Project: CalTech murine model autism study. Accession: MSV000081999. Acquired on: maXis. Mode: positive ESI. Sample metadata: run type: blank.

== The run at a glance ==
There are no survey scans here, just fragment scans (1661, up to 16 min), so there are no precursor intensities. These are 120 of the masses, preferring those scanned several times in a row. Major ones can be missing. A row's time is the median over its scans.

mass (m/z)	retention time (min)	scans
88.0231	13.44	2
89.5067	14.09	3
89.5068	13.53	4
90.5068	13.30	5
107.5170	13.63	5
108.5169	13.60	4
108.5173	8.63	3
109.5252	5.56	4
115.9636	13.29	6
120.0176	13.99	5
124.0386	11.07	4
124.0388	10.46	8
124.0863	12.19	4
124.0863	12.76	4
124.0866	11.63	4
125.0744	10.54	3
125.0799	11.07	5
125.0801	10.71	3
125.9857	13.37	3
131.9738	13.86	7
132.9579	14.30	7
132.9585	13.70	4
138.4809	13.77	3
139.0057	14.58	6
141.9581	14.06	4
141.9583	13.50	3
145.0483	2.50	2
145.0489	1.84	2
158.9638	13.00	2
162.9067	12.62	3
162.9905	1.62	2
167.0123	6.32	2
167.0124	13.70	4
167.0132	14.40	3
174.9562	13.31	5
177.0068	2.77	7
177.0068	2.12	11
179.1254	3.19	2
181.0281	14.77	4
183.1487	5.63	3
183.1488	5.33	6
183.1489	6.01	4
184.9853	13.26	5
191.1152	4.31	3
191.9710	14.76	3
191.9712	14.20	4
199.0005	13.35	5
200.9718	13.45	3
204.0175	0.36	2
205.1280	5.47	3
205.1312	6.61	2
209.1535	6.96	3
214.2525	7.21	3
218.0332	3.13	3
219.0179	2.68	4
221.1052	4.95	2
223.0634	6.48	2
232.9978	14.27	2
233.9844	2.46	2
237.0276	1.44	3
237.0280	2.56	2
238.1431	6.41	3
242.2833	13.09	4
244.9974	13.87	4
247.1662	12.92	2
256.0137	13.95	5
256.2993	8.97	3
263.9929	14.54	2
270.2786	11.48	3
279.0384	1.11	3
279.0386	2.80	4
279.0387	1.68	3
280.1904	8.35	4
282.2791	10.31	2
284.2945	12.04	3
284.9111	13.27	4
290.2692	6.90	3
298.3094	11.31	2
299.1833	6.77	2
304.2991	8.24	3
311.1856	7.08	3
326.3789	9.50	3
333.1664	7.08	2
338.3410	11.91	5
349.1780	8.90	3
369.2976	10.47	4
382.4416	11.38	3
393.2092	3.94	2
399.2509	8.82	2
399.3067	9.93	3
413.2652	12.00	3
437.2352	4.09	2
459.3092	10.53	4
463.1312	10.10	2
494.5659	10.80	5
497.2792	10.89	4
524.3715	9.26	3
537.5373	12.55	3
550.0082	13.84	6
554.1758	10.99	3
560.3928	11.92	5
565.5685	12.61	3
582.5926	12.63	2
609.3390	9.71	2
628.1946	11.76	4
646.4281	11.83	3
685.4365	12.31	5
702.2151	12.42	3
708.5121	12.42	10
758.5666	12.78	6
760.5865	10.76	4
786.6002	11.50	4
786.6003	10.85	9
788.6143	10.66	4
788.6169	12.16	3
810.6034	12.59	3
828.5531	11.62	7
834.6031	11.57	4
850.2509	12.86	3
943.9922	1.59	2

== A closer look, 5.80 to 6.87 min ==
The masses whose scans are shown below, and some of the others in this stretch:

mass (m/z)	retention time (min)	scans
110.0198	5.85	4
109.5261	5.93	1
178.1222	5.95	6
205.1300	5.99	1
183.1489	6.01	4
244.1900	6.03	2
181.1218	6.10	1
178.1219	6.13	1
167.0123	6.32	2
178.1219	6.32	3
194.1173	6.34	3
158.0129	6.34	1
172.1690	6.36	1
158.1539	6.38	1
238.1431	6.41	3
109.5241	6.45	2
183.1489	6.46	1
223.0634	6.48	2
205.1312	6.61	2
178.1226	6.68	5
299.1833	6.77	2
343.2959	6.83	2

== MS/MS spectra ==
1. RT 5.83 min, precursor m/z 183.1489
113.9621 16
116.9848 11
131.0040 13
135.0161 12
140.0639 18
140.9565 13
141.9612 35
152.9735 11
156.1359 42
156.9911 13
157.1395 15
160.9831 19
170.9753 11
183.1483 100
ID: Best ion formula, uncertain: C10H19N2O+. A better scan would help confirm this. Much of the strong signal is not assigned to this ion.

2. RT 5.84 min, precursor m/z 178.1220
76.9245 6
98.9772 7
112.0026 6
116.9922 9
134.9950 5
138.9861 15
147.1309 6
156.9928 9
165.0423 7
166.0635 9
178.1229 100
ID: Best ion formula, uncertain: C11H16NO+. A better scan would help confirm this.

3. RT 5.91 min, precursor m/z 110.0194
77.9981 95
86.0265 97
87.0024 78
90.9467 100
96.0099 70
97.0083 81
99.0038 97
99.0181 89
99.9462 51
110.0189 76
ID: Likely inorganic or metal-containing ion. A better scan would help confirm this.

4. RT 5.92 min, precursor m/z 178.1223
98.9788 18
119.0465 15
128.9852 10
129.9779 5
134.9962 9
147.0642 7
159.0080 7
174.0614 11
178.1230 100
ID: Ion formula C11H16NO+; adduct and structure open. A better scan would help confirm this.

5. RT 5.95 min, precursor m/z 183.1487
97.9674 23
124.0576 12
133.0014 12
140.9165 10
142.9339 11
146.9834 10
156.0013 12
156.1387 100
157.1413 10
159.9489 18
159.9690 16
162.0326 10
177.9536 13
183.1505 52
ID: Best ion formula, uncertain: C10H19N2O+. A better scan would help confirm this.

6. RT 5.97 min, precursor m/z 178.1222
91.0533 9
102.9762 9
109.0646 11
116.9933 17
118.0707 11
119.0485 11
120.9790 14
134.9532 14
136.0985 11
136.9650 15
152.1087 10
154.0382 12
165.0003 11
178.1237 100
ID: Best ion formula, uncertain: C11H16NO+. A better scan would help confirm this.

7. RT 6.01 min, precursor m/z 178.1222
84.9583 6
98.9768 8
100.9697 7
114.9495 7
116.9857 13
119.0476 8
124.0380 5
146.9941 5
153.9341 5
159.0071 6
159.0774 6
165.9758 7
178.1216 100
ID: Ion formula C11H16NO+; adduct and structure open. A better scan would help confirm this.

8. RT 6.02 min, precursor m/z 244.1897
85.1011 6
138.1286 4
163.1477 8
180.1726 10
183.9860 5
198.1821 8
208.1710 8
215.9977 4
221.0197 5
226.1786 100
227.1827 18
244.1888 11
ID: C13H26NO3+; most likely C13H25NO3 as [M+H]+. No structure assigned. A better scan would help confirm this.
Assigned peaks:
  244.1888 C13H26NO3+ (precursor)
  226.1786 C13H24NO2+
  163.1477 C12H19+
  138.1286 C9H16N+
  85.1011 C6H13+

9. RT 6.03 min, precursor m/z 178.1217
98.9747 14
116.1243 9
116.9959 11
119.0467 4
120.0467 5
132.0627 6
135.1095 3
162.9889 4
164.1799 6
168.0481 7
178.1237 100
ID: Ion formula C11H16NO+; adduct and structure open. A better scan would help confirm this.

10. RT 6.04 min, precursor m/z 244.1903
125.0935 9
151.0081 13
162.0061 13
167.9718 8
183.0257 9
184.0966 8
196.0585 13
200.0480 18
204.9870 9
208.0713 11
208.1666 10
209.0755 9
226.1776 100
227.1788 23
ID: Ion formula C13H26NO3+; adduct and structure open.

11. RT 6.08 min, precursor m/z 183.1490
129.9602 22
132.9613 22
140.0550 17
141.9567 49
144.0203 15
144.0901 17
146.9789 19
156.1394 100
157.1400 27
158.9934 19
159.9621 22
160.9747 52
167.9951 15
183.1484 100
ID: Best ion formula, uncertain: C10H19N2O+. A better scan would help confirm this. Much of the strong signal is not assigned to this ion.

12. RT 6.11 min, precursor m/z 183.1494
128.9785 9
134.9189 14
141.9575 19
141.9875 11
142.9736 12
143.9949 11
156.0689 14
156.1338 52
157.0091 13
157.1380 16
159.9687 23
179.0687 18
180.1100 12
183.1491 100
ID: Best ion formula, uncertain: C10H19N2O+. A better scan would help confirm this. Much of the strong signal is not assigned to this ion.

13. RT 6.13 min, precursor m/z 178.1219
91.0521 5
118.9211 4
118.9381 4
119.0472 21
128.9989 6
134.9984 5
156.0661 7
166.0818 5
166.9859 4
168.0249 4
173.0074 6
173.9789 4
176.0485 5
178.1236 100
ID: Ion formula C11H16NO+; adduct and structure open. A better scan would help confirm this.

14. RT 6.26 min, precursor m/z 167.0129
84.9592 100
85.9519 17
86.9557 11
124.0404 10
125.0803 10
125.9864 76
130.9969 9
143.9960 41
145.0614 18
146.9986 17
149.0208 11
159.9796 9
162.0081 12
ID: Reads as calcium adduct ion (CaC5H7N2O2+). A better scan would help confirm this.

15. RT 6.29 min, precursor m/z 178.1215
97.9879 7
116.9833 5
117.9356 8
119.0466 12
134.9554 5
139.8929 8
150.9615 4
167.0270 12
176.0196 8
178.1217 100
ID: Best ion formula, uncertain: C11H16NO+. A better scan would help confirm this.

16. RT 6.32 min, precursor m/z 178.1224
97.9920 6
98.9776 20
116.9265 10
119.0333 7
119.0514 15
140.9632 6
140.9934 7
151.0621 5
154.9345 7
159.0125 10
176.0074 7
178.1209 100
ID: Best ion formula, uncertain: C11H16NO+. A better scan would help confirm this.

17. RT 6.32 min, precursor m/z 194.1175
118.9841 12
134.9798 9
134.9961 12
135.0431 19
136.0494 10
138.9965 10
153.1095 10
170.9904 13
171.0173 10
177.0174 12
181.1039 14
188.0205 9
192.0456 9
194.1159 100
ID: Best ion formula, uncertain: C11H16NO2+.

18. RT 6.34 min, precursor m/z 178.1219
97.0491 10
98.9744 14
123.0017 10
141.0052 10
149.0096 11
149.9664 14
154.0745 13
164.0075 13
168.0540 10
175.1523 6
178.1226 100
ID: Best ion formula, uncertain: C11H16NO+. A better scan would help confirm this.

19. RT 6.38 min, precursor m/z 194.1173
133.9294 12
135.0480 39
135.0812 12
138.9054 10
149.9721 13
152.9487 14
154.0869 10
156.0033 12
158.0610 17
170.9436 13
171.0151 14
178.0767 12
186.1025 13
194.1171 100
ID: Best ion formula, uncertain: C11H16NO2+. Much of the strong signal is not assigned to this ion.

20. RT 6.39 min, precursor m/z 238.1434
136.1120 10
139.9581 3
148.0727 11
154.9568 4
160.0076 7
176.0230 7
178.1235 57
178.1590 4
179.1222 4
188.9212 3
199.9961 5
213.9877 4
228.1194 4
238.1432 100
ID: C13H20NO3+; most likely C13H19NO3 as [M+H]+. No structure assigned. A better scan would help confirm this.
Assigned peaks:
  238.1432 C13H20NO3+ (precursor)
  178.1235 C11H16NO+
  136.1120 C9H14N+

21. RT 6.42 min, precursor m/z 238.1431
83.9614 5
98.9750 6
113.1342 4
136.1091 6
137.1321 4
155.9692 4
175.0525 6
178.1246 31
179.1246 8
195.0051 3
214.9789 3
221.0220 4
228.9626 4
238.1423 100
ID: Best ion formula, uncertain: C13H20NO3+. A better scan would help confirm this.

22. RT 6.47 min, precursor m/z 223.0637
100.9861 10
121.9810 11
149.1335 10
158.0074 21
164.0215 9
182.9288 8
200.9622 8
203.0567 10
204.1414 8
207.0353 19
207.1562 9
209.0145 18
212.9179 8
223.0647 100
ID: Precursor loses HF to 203.0567.

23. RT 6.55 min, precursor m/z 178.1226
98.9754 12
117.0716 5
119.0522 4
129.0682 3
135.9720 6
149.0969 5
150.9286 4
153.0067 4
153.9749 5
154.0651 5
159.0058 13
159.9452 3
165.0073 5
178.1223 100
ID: Ion formula C11H16NO+; adduct and structure open. A better scan would help confirm this.

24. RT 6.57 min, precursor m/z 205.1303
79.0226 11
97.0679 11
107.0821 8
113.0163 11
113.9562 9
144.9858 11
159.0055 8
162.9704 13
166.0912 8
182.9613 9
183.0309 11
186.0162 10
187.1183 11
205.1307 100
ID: Best ion formula, uncertain: C10H18N2NaO+. Another ion of the same compound would help confirm this.

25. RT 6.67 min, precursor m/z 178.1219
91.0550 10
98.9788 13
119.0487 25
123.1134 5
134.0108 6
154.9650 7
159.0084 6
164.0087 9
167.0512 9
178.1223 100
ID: Best ion formula, uncertain: C11H16NO+.

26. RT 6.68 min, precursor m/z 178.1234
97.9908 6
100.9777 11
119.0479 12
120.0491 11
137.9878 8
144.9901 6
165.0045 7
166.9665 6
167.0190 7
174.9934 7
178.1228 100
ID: Best ion formula, uncertain: C11H16NO+. A better scan would help confirm this.

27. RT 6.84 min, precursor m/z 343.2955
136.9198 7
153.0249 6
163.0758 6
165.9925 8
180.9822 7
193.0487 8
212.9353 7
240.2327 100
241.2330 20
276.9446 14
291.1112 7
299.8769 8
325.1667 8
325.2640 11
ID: Best ion formula, uncertain: C19H39N2O3+. Likely class: Carboxylic acids and derivatives.
Assigned peaks:
  240.2327 C15H30NO+
  163.0758 C10H11O2+

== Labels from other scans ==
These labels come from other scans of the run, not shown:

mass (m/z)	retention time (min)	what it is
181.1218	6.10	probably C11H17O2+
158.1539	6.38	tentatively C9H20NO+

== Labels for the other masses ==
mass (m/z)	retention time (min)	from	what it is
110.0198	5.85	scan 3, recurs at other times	probably an inorganic or metal-containing ion (perhaps background, or a peak's tail)
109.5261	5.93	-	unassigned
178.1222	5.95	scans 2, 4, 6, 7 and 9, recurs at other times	tentatively C11H16NO+ (perhaps background, or a peak's tail)
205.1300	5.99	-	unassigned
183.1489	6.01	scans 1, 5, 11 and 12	tentatively C10H19N2O+ (the spectrum may be mixed)
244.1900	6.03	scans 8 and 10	probably C13H25NO3 [M+H]+
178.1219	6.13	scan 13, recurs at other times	probably C11H16NO+ (perhaps background, or a peak's tail)
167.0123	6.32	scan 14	probably a calcium adduct ion
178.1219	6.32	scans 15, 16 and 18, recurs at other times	tentatively C11H16NO+ (perhaps background, or a peak's tail)
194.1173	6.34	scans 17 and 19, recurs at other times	tentatively C11H16NO2+ (perhaps background, or a peak's tail)
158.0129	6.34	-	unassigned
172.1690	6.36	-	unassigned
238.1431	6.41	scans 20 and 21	probably C13H19NO3 [M+H]+
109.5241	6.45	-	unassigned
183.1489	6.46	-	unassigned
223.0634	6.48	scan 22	unassigned
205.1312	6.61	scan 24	tentatively C10H18N2NaO+
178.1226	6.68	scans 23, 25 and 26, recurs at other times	probably C11H16NO+ (perhaps background, or a peak's tail)
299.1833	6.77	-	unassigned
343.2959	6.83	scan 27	tentatively C19H39N2O3+